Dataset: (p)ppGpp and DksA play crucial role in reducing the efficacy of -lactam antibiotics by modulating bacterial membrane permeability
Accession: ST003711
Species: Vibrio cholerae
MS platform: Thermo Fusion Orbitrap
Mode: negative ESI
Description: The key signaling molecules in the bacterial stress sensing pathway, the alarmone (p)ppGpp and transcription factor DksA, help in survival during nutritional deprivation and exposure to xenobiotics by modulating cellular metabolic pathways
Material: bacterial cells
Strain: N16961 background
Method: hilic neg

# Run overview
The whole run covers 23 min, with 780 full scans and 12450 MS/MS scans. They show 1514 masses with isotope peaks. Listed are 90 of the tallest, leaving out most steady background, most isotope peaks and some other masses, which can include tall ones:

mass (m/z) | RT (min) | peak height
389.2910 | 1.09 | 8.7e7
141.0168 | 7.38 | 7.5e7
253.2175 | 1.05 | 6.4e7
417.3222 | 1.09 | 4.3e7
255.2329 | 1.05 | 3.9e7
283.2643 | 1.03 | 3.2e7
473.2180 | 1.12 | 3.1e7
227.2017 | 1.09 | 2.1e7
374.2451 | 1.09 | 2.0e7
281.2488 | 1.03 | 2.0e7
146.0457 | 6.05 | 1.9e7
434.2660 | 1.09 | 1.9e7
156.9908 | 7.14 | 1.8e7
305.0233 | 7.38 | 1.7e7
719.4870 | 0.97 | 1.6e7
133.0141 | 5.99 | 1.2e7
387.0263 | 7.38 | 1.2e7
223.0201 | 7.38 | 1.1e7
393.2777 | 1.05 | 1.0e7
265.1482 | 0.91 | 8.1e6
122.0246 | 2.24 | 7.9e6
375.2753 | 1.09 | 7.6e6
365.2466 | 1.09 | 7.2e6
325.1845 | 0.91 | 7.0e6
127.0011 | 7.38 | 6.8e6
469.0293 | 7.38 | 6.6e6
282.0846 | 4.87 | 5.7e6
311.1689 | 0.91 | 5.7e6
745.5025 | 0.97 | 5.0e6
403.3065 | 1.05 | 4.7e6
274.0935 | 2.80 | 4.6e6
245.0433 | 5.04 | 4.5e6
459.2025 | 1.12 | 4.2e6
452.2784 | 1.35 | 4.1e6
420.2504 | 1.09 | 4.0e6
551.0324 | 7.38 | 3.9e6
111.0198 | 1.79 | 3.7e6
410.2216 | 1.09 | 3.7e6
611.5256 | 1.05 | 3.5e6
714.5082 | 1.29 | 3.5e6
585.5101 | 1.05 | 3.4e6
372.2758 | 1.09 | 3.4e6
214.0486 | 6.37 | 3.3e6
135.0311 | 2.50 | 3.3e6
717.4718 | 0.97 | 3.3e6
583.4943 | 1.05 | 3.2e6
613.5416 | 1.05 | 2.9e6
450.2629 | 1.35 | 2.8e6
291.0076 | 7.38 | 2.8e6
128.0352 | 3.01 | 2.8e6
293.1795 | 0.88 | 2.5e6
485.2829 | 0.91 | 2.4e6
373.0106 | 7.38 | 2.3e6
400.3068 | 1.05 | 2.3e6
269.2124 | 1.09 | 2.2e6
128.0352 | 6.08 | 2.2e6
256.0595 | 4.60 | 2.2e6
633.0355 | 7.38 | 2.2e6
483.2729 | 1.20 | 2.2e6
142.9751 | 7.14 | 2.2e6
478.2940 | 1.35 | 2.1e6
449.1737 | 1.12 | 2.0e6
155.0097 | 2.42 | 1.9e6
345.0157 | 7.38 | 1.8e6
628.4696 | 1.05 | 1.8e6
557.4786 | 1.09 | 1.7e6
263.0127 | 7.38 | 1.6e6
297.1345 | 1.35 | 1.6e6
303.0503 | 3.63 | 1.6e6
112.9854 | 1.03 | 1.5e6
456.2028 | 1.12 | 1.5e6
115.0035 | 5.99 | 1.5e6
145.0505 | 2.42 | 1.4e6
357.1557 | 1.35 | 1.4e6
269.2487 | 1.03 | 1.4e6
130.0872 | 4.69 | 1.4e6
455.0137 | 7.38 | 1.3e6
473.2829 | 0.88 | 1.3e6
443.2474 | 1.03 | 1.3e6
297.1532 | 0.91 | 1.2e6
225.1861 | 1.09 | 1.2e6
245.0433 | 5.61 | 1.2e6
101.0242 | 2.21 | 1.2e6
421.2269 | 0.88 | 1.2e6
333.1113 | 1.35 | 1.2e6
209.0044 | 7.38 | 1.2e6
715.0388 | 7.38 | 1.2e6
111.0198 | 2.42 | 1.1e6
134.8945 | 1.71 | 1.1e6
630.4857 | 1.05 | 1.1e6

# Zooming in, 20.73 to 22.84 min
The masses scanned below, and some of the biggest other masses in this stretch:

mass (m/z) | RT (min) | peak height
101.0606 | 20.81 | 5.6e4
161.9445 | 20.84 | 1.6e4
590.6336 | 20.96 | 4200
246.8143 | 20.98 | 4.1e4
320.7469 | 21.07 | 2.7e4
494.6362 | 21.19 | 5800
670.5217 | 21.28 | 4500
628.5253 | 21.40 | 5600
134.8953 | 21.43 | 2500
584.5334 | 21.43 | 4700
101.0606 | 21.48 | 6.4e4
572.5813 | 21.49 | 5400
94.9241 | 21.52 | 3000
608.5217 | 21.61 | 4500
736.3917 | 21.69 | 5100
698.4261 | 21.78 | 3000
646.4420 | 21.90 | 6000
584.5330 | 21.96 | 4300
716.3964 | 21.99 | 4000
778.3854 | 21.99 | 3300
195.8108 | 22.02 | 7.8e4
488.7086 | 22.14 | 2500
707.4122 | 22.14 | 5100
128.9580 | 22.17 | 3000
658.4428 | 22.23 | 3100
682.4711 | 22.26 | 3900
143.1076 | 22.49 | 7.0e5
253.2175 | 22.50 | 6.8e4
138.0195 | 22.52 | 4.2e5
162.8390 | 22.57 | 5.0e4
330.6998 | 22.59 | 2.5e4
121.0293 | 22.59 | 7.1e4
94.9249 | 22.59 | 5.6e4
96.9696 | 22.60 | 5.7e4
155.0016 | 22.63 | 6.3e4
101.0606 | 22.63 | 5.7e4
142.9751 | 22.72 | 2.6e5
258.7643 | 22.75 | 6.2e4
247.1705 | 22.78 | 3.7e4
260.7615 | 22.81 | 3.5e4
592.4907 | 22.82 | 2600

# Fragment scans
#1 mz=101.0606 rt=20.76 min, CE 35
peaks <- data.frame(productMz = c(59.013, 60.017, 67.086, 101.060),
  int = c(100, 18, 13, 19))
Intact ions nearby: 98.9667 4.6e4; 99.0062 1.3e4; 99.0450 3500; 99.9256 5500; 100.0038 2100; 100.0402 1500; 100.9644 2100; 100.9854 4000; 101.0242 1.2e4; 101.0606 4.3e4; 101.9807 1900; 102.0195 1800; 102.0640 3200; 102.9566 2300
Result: Composition C5H9O2-; not identified further. (p = 0.91).
Peaks:
- 59.013 C2H3O2- (loss of C3H6)
- 101.060 C5H9O2- precursor
Ranked candidates for C5H10O2 [M-H]-:
- Propyl acetate, CCCOC(C)=O: 0.10
- Isopropyl acetate, CC(=O)OC(C)C: 0.10
- Methyl butyrate, CCCC(=O)OC: 0.05
- not listed: 0.75

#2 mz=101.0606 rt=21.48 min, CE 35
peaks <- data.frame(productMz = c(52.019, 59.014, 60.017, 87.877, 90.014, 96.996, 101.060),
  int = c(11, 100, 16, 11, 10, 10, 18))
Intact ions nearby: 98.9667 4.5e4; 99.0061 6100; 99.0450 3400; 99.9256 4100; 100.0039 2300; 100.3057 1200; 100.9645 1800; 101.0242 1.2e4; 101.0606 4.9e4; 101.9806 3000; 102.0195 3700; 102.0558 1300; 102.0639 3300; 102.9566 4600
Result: Composition C5H9O2-; not identified further. (p = 0.91).
Peaks:
- 59.014 C2H3O2- (loss of C3H6)
- 101.060 C5H9O2- precursor
Ranked candidates for C5H10O2 [M-H]-:
- Propyl acetate, CCCOC(C)=O: 0.12
- Isopropyl acetate, CC(=O)OC(C)C: 0.12
- Methyl butyrate, CCCC(=O)OC: 0.05
- not listed: 0.71

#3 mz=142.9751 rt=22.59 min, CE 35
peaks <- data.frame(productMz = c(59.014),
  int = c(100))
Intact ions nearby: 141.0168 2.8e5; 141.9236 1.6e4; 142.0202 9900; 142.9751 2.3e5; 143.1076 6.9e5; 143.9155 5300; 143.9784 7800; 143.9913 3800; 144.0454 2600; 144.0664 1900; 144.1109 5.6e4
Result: Best ion formula, uncertain: C2H4ClO5-. This ion alone may not settle the call. (p = 0.85) The spectrum may be mixed.

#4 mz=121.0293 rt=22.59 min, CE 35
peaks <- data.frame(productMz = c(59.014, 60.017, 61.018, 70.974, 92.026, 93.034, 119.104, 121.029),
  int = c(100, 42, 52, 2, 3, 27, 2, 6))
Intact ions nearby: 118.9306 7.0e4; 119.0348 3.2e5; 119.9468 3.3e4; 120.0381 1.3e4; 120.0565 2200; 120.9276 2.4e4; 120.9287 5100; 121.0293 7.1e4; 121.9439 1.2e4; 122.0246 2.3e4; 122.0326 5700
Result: C7H5O2-; most likely C7H6O2 as [M-H]-. No structure assigned.

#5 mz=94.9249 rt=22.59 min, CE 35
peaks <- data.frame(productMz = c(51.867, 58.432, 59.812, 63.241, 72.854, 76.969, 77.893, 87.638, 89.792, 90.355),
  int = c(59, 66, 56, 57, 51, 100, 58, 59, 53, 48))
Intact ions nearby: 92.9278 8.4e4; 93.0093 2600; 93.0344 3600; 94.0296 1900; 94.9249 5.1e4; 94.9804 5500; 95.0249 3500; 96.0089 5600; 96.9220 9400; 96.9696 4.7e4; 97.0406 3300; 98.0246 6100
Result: Reads as inorganic or metal-containing ion. This scan alone may not settle the call. (p = 0.78)

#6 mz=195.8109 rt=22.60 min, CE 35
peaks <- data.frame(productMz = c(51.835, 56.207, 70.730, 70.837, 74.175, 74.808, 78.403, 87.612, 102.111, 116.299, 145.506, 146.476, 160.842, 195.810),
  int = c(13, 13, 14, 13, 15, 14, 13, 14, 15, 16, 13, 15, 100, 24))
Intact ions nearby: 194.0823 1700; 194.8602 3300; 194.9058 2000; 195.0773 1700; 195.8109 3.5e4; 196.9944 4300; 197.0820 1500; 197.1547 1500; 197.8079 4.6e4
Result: Reads as inorganic or metal-containing ion. This scan alone may not settle the call. (p = 0.78)

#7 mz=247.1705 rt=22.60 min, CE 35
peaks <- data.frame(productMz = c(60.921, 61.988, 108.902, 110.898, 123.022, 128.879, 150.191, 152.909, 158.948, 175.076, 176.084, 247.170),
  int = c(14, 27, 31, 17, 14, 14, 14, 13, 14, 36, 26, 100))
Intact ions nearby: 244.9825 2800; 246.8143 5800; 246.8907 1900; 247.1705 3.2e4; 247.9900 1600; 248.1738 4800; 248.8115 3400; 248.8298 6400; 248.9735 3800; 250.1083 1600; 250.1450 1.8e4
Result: Best ion formula, uncertain: C16H23O2-.

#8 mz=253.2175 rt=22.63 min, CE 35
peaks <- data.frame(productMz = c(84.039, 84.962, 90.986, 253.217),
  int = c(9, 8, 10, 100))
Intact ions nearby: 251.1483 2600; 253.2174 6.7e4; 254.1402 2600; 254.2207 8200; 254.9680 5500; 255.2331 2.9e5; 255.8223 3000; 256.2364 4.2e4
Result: Best ion formula, uncertain: C16H29O2-.

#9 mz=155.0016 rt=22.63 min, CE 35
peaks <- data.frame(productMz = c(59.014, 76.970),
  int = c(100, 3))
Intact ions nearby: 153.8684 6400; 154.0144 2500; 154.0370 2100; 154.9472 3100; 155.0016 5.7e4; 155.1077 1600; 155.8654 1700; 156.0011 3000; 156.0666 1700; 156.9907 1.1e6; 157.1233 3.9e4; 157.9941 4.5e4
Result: Best ion formula, uncertain: C3H7O5S-. This spectrum alone may not be enough to confirm it. (p = 0.84).
Peaks:
- 59.014 C2H3O2- (loss of CH4O3S)
Ranked candidates for C3H8O5S [M-H]-:
- LLQ, O=S(=O)(O)CC(O)CO: 0.45
- 2,2-dihydroxypropane-1-sulfonic acid, CC(O)(O)CS(=O)(=O)O: 0.03
- not listed: 0.52

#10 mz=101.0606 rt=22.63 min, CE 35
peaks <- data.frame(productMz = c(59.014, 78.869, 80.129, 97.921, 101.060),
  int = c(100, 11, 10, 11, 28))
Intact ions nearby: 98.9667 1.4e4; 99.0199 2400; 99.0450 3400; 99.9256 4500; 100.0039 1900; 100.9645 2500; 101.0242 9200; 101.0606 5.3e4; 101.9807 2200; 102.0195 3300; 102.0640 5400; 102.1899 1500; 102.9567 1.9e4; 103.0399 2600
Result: Composition C5H9O2-; not identified further. This scan alone may not settle the call. (p = 0.98).
Peaks:
- 59.014 C2H3O2- (loss of C3H6)
- 101.060 C5H9O2- precursor

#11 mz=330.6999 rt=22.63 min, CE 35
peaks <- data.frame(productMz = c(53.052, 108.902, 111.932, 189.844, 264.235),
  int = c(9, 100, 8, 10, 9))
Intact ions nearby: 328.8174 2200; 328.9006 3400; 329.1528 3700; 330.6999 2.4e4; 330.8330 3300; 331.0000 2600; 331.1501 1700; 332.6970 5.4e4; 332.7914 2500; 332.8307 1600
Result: Reads as inorganic or metal-containing ion. (p = 0.65)

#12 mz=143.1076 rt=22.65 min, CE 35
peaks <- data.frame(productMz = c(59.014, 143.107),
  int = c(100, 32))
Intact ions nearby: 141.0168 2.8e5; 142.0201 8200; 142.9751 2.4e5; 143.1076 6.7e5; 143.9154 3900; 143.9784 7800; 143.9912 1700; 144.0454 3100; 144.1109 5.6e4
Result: C8H15O2-; most likely C8H16O2 as [M-H]-. No structure assigned. (p = 0.81).
Peaks:
- 59.014 C2H3O2- (loss of C6H12)
- 143.107 C8H15O2- precursor
Ranked candidates for C8H16O2 [M-H]-:
- Hexyl acetate, CCCCCCOC(C)=O: 0.25
- not listed: 0.75

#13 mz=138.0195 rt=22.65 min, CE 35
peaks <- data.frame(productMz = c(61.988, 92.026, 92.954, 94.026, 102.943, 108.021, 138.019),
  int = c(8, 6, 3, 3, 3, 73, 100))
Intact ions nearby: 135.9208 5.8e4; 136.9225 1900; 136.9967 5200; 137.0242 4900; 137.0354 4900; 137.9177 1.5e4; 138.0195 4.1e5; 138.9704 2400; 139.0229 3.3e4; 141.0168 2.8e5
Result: Composition C6H4NO3-; not identified further.

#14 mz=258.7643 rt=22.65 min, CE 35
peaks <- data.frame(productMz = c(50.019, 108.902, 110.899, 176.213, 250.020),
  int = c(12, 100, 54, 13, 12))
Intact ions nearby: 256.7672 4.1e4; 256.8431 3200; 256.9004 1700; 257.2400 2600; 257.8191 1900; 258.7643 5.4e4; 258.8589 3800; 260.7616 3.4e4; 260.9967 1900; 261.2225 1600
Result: Reads as inorganic or metal-containing ion. (p = 0.65)

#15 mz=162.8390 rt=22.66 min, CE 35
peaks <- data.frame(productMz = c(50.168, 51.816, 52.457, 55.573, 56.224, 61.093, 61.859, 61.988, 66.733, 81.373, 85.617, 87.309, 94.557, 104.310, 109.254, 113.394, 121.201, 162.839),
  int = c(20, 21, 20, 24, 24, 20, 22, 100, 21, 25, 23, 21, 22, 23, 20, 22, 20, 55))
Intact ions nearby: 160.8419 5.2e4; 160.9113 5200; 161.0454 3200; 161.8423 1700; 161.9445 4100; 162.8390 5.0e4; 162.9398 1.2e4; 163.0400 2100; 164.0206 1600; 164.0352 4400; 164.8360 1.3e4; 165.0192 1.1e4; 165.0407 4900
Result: Reads as inorganic or metal-containing ion. This scan alone may not settle the call. (p = 0.78)

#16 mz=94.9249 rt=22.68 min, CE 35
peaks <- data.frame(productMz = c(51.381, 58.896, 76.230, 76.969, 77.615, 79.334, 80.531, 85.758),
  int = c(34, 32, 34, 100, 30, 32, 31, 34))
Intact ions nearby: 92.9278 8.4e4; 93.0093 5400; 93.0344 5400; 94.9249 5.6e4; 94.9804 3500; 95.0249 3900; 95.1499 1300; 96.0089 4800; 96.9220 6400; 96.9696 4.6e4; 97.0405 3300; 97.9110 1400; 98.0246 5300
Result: Reads as inorganic or metal-containing ion. This scan alone may not settle the call. (p = 0.78)

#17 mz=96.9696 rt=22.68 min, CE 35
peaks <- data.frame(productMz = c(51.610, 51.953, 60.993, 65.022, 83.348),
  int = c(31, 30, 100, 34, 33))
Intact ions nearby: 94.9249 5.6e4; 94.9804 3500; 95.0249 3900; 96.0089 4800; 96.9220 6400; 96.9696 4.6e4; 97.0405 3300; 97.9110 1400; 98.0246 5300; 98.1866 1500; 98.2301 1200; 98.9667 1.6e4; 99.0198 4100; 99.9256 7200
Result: Best ion formula, uncertain: CH2ClO3-. This scan alone may not settle the call. Some main peaks are unassigned, so the spectrum may be mixed.

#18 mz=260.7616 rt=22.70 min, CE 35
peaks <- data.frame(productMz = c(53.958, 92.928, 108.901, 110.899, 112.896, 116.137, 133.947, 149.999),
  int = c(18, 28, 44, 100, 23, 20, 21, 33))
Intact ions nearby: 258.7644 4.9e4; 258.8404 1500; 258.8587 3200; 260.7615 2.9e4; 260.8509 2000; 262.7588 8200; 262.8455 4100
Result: Reads as inorganic or metal-containing ion. (p = 0.80)

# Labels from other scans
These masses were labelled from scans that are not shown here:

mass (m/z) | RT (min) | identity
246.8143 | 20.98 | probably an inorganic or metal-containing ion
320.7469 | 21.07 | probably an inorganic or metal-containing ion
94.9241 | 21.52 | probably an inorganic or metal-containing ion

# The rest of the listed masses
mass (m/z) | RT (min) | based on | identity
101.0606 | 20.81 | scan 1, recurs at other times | C5H9O2- (perhaps background, or a peak's tail)
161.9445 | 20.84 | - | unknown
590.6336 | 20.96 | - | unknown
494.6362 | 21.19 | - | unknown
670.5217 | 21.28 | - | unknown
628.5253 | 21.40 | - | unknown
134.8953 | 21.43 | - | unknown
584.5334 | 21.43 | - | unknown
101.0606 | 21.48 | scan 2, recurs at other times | C5H9O2- (perhaps background, or a peak's tail)
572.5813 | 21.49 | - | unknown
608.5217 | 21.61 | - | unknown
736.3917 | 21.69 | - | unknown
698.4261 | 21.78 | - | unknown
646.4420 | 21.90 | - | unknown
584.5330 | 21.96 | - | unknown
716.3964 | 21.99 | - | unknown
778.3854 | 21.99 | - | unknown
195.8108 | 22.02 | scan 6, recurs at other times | probably an inorganic or metal-containing ion (perhaps background, or a peak's tail)
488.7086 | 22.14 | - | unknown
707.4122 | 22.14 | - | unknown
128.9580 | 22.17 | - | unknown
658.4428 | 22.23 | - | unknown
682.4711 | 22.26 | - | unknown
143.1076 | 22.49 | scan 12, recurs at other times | probably C8H16O2 [M-H]- (perhaps background, or a peak's tail)
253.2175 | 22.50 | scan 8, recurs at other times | tentatively C16H29O2- (perhaps background, or a peak's tail)
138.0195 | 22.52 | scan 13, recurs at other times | probably C6H4NO3- (perhaps background, or a peak's tail)
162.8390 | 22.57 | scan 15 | probably an inorganic or metal-containing ion
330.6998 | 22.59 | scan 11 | probably an inorganic or metal-containing ion
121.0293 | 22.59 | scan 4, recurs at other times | probably C7H6O2 [M-H]- (perhaps background, or a peak's tail)
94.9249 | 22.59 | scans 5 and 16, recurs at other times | probably an inorganic or metal-containing ion (perhaps background, or a peak's tail)
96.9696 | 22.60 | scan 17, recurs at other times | tentatively CH2ClO3- (the spectrum may be mixed) (perhaps background, or a peak's tail)
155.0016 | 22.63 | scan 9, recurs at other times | tentatively C3H7O5S- (perhaps background, or a peak's tail)
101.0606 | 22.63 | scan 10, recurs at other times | probably C5H9O2- (perhaps background, or a peak's tail)
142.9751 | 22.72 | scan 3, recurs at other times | tentatively C2H4ClO5- (the spectrum may be mixed) (perhaps background, or a peak's tail)
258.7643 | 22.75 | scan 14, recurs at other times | probably an inorganic or metal-containing ion (perhaps background, or a peak's tail)
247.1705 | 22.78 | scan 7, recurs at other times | tentatively C16H23O2- (perhaps background, or a peak's tail)
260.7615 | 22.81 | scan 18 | probably an inorganic or metal-containing ion
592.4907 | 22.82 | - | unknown